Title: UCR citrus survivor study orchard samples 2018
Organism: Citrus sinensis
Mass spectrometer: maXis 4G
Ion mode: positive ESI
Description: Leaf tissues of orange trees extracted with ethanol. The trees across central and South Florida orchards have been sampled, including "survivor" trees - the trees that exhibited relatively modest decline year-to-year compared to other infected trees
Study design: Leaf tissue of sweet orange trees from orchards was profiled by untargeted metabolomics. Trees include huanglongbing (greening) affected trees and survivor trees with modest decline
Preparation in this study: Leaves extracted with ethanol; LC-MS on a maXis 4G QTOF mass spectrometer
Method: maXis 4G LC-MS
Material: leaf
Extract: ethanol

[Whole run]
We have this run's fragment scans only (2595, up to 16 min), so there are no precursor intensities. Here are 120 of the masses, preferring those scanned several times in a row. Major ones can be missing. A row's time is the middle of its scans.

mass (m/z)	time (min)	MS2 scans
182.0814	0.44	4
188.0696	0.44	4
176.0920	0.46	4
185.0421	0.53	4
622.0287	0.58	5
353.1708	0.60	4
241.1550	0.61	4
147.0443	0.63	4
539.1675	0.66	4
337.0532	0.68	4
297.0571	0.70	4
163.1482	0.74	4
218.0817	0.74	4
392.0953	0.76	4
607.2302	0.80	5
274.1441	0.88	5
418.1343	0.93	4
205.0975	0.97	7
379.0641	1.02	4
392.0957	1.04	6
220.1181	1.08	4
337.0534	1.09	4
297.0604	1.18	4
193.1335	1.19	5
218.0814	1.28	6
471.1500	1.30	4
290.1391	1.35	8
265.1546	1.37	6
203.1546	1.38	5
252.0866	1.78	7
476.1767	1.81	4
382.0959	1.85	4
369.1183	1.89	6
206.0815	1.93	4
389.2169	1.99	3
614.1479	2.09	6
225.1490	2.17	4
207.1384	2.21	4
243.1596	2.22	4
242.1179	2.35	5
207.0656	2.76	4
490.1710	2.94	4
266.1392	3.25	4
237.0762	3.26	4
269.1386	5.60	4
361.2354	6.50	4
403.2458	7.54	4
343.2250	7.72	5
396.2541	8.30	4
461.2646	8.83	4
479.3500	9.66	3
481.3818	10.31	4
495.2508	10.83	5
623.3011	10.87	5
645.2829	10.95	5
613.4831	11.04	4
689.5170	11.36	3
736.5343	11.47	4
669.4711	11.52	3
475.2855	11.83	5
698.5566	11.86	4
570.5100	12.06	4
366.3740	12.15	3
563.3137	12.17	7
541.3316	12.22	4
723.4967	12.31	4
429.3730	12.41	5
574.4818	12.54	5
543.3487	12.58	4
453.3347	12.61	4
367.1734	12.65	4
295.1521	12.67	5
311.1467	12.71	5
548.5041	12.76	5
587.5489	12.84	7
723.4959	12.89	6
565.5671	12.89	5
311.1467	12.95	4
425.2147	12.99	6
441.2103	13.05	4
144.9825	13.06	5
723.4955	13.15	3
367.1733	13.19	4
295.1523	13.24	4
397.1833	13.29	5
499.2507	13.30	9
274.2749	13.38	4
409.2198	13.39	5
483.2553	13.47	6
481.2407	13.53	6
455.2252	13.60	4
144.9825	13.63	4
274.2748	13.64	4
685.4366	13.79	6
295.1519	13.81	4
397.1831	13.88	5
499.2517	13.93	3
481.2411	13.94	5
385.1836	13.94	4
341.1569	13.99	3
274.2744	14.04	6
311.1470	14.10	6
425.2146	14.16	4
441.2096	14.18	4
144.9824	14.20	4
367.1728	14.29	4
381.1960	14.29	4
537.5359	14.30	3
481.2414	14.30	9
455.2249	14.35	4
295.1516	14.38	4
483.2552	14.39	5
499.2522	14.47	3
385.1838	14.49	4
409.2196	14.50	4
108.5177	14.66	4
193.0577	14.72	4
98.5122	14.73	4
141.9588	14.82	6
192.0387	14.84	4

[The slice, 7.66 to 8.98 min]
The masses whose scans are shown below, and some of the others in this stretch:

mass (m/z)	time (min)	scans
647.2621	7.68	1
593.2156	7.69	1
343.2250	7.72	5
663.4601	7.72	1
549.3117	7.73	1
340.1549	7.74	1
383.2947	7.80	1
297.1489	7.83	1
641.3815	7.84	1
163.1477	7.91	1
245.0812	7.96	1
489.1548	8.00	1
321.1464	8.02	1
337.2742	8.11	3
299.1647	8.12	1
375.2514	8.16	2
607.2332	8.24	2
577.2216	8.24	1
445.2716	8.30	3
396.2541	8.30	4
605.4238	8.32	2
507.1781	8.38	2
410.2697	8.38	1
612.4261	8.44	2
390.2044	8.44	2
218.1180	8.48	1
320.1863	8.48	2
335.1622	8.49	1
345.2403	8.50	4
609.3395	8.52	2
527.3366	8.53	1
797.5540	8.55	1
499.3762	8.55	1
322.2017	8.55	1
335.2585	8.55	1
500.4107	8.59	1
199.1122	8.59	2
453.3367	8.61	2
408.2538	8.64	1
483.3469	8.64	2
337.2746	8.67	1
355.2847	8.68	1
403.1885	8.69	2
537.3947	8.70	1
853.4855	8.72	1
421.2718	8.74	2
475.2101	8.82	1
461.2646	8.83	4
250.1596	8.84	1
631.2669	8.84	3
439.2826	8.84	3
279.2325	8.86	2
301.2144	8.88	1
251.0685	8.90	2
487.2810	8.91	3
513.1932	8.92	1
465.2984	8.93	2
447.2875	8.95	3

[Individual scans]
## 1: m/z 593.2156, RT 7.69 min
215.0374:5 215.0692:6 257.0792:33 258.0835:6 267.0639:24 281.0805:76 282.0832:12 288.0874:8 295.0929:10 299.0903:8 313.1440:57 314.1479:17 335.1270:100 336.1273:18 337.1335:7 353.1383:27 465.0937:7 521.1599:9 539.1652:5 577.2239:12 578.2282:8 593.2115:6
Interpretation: Likely formula C34H34O8 ([M+Na]+, ion C34H34NaO8+). (p = 0.88).
Peaks: 215.0692 C11H12NaO3+; 257.0792 C13H14NaO4+; 267.0639 C14H12NaO4+; 281.0805 C17H13O4+; 299.0903 C15H16NaO5+; 313.1440 C19H21O4+; 353.1383 C21H21O5+; 465.0937 C26H18NaO7+; 593.2115 C34H34NaO8+ (precursor)

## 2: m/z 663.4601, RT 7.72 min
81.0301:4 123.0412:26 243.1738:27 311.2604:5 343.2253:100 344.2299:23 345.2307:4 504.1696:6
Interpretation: The ion is C40H64NaO6+. (p = 0.99).
Peaks: 123.0412 C5H8NaO2+; 243.1738 C17H23O+; 343.2253 C20H32NaO3+

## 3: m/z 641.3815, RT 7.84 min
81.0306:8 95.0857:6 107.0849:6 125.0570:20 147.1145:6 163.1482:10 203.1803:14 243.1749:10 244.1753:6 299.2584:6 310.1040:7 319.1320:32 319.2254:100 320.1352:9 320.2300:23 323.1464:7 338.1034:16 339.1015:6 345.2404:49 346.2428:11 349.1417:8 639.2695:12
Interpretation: Best ion formula, uncertain: C39H54NaO6+. (p = 0.59).
Peaks: 81.0306 C3H6NaO+; 95.0857 C7H11+; 107.0849 C8H11+; 125.0570 C5H10NaO2+; 163.1482 C12H19+; 203.1803 C15H23+; 243.1749 C17H23O+; 299.2584 C18H35O3+; 319.1320 C19H20NaO3+; 319.2254 C18H32NaO3+; 323.1464 C15H24NaO6+; 339.1015 C23H15O3+; 345.2404 C20H34NaO3+; 349.1417 C20H22NaO4+

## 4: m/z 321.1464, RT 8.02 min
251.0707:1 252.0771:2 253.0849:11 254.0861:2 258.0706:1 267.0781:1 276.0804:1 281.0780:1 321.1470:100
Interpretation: Likely formula C19H22O3 ([M+Na]+, ion C19H22NaO3+). Another ion of the same compound would help confirm this. (p = 0.90).
Peaks: 253.0849 C14H14NaO3+ loss of C5H8; 321.1470 C19H22NaO3+ (precursor)

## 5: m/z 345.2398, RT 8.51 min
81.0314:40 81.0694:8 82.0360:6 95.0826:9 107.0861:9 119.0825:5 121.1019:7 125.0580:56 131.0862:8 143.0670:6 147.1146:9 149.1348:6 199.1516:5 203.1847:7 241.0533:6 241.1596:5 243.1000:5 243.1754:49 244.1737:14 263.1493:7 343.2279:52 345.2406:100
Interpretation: The ion is C20H34NaO3+. (p = 0.94).
Peaks: 81.0314 C3H6NaO+; 81.0694 C6H9+; 107.0861 C8H11+; 121.1019 C9H13+; 125.0580 C5H10NaO2+; 131.0862 C10H11+; 243.1754 C17H23O+; 345.2406 C20H34NaO3+ (precursor)
Possible structures for C20H34O3 [M+Na]+ (probability): CC(C)CC(=O)OC1CC(C)(C)C2CCC3(C)CC12CCC3O, p=6%; CC(C)CC(=O)OC1CC2(C)OC(C)(C)C1CC1C(C)CCC12, p=6%; CC1=CCC2(C)CCC(O)(C(C)C)C2C(OC(=O)CC(C)C)C1, p=4%; not listed, p=84%

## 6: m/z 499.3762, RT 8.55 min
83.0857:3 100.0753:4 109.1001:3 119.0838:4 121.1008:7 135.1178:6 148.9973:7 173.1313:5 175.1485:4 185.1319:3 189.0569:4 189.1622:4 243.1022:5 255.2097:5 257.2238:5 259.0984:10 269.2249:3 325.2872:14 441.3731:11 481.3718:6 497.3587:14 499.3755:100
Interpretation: Likely formula C30H52O4 ([M+Na]+, ion C30H52NaO4+). (p = 1.00).
Peaks: 83.0857 C6H11+; 121.1008 C9H13+; 135.1178 C10H15+; 175.1485 C13H19+; 185.1319 C14H17+; 441.3731 C30H49O2+; 499.3755 C30H52NaO4+ (precursor)
Possible structures for C30H52O4 [M+Na]+ (probability): Panaxatriol, CC1(C)CCCC(C)(C2CCC3(C)C2C(O)CC2C4(C)CCC(O)C(C)(C)C4C(O)CC23C)O1, p=44%; Sarcoaldesterol A, CC(C)C(C)C1(C)CC1C(C)C1CCC2C3CC(O)C4(O)CC(O)CCC4(C)C3C(O)CC12C, p=4%; CC(C)(O)C1CCC(C)(C2CCC3(C)C2C(O)CC2C4(C)CCC(O)C(C)(C)C4CCC23C)O1, p=3%; not listed, p=49%

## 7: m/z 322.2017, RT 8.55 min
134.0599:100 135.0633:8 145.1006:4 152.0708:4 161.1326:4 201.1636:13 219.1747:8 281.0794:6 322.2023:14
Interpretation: Likely formula C18H27NO4 ([M+H]+, ion C18H28NO4+). (p = 0.71).
Peaks: 134.0599 C8H8NO+; 145.1006 C11H13+; 152.0708 C8H10NO2+; 161.1326 C12H17+; 201.1636 C15H21+; 219.1747 C15H23O+; 322.2023 C18H28NO4+ (precursor)

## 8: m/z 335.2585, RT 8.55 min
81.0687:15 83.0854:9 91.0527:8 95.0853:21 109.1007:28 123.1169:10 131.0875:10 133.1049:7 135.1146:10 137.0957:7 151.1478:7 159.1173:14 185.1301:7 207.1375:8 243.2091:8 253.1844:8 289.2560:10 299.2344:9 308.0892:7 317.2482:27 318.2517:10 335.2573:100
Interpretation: The ion is C21H35O3+.

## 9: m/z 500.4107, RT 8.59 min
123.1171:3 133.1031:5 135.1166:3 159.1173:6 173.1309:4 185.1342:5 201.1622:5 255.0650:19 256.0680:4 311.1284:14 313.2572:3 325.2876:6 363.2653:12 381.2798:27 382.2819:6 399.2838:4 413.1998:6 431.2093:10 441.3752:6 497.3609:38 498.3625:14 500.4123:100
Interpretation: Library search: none. Formula: undetermined. Fragments with one fitting formula: 159.1173 C12H15+, 135.1166 C10H15+, 123.1171 C9H15+.

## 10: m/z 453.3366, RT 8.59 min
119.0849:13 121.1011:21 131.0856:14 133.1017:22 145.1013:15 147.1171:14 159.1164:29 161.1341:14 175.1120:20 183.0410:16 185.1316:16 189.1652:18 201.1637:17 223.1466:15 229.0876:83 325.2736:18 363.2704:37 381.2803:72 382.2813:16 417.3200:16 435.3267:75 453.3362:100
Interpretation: The ion is C30H45O3+. (p = 1.00).
Peaks: 119.0849 C9H11+; 121.1011 C9H13+; 131.0856 C10H11+; 133.1017 C10H13+; 145.1013 C11H13+; 147.1171 C11H15+; 159.1164 C12H15+; 175.1120 C12H15O+; 201.1637 C15H21+; 325.2736 C20H37O3+; 381.2803 C26H37O2+ loss of C4H8O; 435.3267 C30H43O2+ loss of H2O; 453.3362 C30H45O3+ (precursor)

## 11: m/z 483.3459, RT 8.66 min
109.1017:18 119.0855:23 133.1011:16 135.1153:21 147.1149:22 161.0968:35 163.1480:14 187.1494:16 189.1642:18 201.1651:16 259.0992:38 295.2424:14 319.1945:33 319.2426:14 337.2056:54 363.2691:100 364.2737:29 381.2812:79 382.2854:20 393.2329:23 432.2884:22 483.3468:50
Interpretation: The ion is C31H47O4+.

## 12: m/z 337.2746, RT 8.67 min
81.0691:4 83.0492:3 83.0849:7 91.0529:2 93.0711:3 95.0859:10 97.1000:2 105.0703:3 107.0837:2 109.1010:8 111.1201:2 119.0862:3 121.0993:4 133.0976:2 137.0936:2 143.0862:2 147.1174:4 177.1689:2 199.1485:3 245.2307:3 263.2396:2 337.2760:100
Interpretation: The ion is C21H37O3+.

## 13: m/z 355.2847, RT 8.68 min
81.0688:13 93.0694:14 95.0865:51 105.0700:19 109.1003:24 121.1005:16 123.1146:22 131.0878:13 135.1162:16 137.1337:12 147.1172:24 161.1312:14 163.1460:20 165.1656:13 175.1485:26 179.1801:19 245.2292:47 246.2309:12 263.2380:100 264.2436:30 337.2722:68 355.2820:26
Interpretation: Probably MG 18:2, C21H38O4, as [M+H]+. (p = 0.90).
Peaks: 93.0694 C7H9+; 95.0865 C7H11+; 105.0700 C8H9+; 121.1005 C9H13+; 135.1162 C10H15+; 147.1172 C11H15+; 175.1485 C13H19+; 179.1801 C13H23+; 263.2380 C18H31O+ loss of C3H8O3; 355.2820 C21H39O4+ (precursor)

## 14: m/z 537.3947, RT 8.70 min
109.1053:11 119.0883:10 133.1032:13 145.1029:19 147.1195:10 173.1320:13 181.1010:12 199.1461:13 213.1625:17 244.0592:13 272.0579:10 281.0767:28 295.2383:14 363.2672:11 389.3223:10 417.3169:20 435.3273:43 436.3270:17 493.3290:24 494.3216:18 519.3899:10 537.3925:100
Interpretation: The ion is C35H53O4+.

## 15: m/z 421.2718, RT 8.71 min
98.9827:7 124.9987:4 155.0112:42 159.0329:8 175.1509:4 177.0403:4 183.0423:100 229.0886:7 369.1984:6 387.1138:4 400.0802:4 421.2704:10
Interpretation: Best ion formula, uncertain: C21H42O6P+. (p = 0.60).
Peaks: 155.0112 C3H8O5P+; 183.0423 C5H12O5P+; 421.2704 C21H42O6P+ (precursor)
Possible structures for C21H41O6P [M+H]+ (probability): CCCCCCCCC=CCCCCCCCC1OCC(COP(=O)(O)O)O1, p=18%; CCCCCCCC=CCCCCCCCCC1OCC(COP(=O)(O)O)O1, p=15%; CCCCCCCCCCCCCCCC(=O)OC=CCOP(=O)(O)OCC, p=13%; not listed, p=54%

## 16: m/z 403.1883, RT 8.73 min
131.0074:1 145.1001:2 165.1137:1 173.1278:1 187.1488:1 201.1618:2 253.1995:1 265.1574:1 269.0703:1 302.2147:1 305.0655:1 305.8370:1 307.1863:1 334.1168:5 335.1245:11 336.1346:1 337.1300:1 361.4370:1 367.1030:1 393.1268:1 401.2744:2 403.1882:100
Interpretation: [M+Na]+ of C24H28O4; a weak lead is Clausarin, C=CC(C)(C)c1cc2c(O)c3c(c(C(C)(C)C=C)c2oc1=O)OC(C)(C)C=C3 or something close to it. Another ion of the same compound would help confirm this. (p = 0.54).
Peaks: 187.1488 C14H19+; 265.1574 C17H22NaO+; 334.1168 C19H19NaO4+•; 335.1245 C19H20NaO4+ loss of C5H8; 336.1346 C19H21NaO4+•; 403.1882 C24H28NaO4+ (precursor)

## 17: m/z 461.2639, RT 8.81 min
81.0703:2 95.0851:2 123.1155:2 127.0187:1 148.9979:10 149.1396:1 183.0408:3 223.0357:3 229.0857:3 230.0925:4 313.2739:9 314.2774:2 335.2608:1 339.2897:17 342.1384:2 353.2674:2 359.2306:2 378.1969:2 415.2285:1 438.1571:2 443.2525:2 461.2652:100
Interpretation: Best ion formula, uncertain: C21H43NaO7P+. A better scan would help confirm this.

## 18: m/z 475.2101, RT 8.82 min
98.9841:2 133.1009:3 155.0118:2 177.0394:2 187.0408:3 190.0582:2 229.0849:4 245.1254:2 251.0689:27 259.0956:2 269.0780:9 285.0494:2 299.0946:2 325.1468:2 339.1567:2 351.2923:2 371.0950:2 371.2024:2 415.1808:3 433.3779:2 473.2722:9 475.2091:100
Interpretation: Best ion formula, uncertain: C27H32NaO6+. (p = 0.60).
Peaks: 133.1009 C10H13+; 177.0394 C6H9O6+; 251.0689 C14H12NaO3+; 269.0780 C14H14NaO4+; 339.1567 C19H24NaO4+; 371.2024 C26H27O2+; 475.2091 C27H32NaO6+ (precursor)

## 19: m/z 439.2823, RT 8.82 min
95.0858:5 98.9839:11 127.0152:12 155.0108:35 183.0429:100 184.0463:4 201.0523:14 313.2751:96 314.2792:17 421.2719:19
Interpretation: [M+H]+ of C21H43O7P; a weak lead is CCCCCCCCCCCCCCCC(=O)OCC(O)COP(=O)(O)OCC or something close to it. (p = 0.68).
Peaks: 95.0858 C7H11+; 98.9839 H4O4P+; 127.0152 C2H8O4P+; 155.0108 C3H8O5P+; 183.0429 C5H12O5P+; 201.0523 C5H14O6P+; 313.2751 C19H37O3+; 421.2719 C21H42O6P+ loss of H2O

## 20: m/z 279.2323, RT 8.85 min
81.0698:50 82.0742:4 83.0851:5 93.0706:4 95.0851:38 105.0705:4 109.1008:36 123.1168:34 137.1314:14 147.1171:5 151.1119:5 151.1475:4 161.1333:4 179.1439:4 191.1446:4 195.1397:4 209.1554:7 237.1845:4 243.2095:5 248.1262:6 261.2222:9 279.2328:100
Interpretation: Probably FA 18:3, C18H30O2, as [M+H]+. (p = 0.81).
Peaks: 81.0698 C6H9+; 83.0851 C6H11+; 93.0706 C7H9+; 95.0851 C7H11+; 105.0705 C8H9+; 109.1008 C8H13+; 123.1168 C9H15+; 147.1171 C11H15+; 151.1119 C10H15O+; 151.1475 C11H19+; 161.1333 C12H17+; 179.1439 C12H19O+; 237.1845 C15H25O2+ loss of C3H6; 261.2222 C18H29O+ loss of H2O; 279.2328 C18H31O2+ (precursor)

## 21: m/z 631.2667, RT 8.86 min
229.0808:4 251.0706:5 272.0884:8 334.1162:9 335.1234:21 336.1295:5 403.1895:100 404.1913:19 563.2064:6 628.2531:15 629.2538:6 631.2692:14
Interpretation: Likely formula C38H40O7 ([M+Na]+, ion C38H40NaO7+). (p = 0.75).
Peaks: 251.0706 C16H11O3+; 631.2692 C38H40NaO7+ (precursor)
Possible structures for C38H40O7 [M+Na]+ (probability): C=CC(C)(C)c1cc2c(OC3CC(C)(C)Oc4ccc5ccc(=O)oc5c43)c3c(c(C(C)(C)C=C)c2oc1=O)OC(C)(C)C=C3 (in silico), p=14%; not listed, p=86%

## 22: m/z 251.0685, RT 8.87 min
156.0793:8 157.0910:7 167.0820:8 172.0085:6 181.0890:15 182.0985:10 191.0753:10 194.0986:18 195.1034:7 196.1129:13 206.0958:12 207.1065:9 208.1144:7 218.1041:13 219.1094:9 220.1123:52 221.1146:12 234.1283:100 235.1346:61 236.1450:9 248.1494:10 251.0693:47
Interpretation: Best ion formula, uncertain: C14H12NaO3+. A better scan would help confirm this.

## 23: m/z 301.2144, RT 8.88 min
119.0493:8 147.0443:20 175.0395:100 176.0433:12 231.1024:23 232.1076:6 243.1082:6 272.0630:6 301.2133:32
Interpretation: Elutes with scan 20, and together they fit one molecule, C18H30O2, as [M+H]+ there and [M+Na]+ here. The ion is then C18H30NaO2+.

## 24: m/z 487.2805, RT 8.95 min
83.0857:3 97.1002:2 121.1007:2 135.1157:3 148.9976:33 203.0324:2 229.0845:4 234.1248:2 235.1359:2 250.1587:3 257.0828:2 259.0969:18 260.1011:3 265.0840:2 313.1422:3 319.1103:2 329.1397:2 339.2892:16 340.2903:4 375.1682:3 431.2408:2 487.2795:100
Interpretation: Likely formula C23H45O7P ([M+Na]+, ion C23H45NaO7P+). A better scan would help confirm this. (p = 0.89).
Peaks: 83.0857 C6H11+; 121.1007 C9H13+; 148.9976 C2H7NaO4P+; 313.1422 C12H26O7P+; 339.2892 C21H39O3+; 487.2795 C23H45NaO7P+ (precursor)
Possible structures for C23H45O7P [M+Na]+ (probability): CCCCCCCCC=CCCCCCCCC(=O)OCC(O)COP(=O)(O)OCC, p=37%; CCCCCCCCC=CCCCCCCCC(=O)OCC(O)COP(=O)(OC)OC, p=20%; not listed, p=43%

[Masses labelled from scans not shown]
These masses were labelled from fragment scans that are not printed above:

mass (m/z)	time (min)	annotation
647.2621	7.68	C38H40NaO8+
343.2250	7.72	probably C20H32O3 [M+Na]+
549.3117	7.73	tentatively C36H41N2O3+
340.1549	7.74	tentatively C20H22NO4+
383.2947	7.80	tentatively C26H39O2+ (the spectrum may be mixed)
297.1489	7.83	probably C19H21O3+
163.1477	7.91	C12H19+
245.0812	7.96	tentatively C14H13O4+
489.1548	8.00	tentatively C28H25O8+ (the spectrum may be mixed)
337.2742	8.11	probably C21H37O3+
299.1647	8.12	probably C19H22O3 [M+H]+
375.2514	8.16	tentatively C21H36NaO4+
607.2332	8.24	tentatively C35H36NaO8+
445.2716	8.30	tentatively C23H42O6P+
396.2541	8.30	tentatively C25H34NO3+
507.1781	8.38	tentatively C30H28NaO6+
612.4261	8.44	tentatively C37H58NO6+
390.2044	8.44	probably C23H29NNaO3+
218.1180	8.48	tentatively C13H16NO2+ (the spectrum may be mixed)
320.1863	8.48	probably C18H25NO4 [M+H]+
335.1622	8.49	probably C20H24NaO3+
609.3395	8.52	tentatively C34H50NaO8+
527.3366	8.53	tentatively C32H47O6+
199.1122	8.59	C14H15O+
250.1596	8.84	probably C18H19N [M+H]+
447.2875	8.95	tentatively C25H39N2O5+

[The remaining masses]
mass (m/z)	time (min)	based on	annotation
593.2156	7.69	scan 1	probably C34H34O8 [M+Na]+
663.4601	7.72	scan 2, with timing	probably [2M+Na]+ of the molecule that gives 343.2250 (C20H32O3)
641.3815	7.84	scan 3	tentatively C39H54NaO6+
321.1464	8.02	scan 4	probably C19H22O3 [M+Na]+
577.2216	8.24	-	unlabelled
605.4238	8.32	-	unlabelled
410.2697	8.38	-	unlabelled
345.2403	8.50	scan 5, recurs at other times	C20H34NaO3+ (perhaps background, or a peak's tail)
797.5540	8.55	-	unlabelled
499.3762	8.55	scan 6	probably C30H52O4 [M+Na]+
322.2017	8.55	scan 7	probably C18H27NO4 [M+H]+
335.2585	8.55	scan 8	probably C21H35O3+
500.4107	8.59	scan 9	unlabelled
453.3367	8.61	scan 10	C30H45O3+
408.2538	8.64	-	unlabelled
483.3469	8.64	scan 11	probably C31H47O4+
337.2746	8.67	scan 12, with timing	probably [M+H-H2O]+ of the molecule that gives 355.2847 (likely MG 18:2)
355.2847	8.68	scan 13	likely MG 18:2, C21H38O4 [M+H]+
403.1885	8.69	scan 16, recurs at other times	tentatively Clausarin or an isomer, C24H28O4 [M+Na]+ (perhaps background, or a peak's tail)
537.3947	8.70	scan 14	probably C35H53O4+
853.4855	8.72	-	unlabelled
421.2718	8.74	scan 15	tentatively C21H42O6P+
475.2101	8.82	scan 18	tentatively C27H32NaO6+
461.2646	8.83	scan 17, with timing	probably [M+Na]+ of the molecule that gives 439.2826 (tentatively CCCCCCCCCCCCCCCC(=O)OCC(O)COP(=O)(O)OCC or an isomer)
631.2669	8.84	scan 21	probably C38H40O7 [M+Na]+
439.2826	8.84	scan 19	tentatively CCCCCCCCCCCCCCCC(=O)OCC(O)COP(=O)(O)OCC or an isomer, C21H43O7P [M+H]+
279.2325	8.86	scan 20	likely FA 18:3, C18H30O2 [M+H]+
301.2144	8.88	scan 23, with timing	probably [M+Na]+ of the molecule that gives 279.2325 (likely FA 18:3)
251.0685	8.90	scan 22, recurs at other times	tentatively C14H12NaO3+ (perhaps background, or a peak's tail)
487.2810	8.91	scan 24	probably C23H45O7P [M+Na]+
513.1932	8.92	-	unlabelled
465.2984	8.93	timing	probably [M+H]+ of the molecule that gives 487.2810 (C23H45O7P)

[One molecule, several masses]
- At 7.72 min, 2 masses probably come from one molecule, C20H32O3: 343.2250 [M+Na]+ and 663.4601 [2M+Na]+.
- At 8.68 min, 2 masses probably come from one molecule, likely MG 18:2 (C21H38O4): 355.2847 [M+H]+ and 337.2746 [M+H-H2O]+.
- At 8.84 min, 2 masses probably come from one molecule, tentatively CCCCCCCCCCCCCCCC(=O)OCC(O)COP(=O)(O)OCC or an isomer (C21H43O7P): 439.2826 [M+H]+ and 461.2646 [M+Na]+.
- At 8.86 min, 2 masses probably come from one molecule, likely FA 18:3 (C18H30O2): 279.2325 [M+H]+ and 301.2144 [M+Na]+.
- At 8.91 min, 2 masses probably come from one molecule, C23H45O7P: 487.2810 [M+Na]+ and 465.2984 [M+H]+.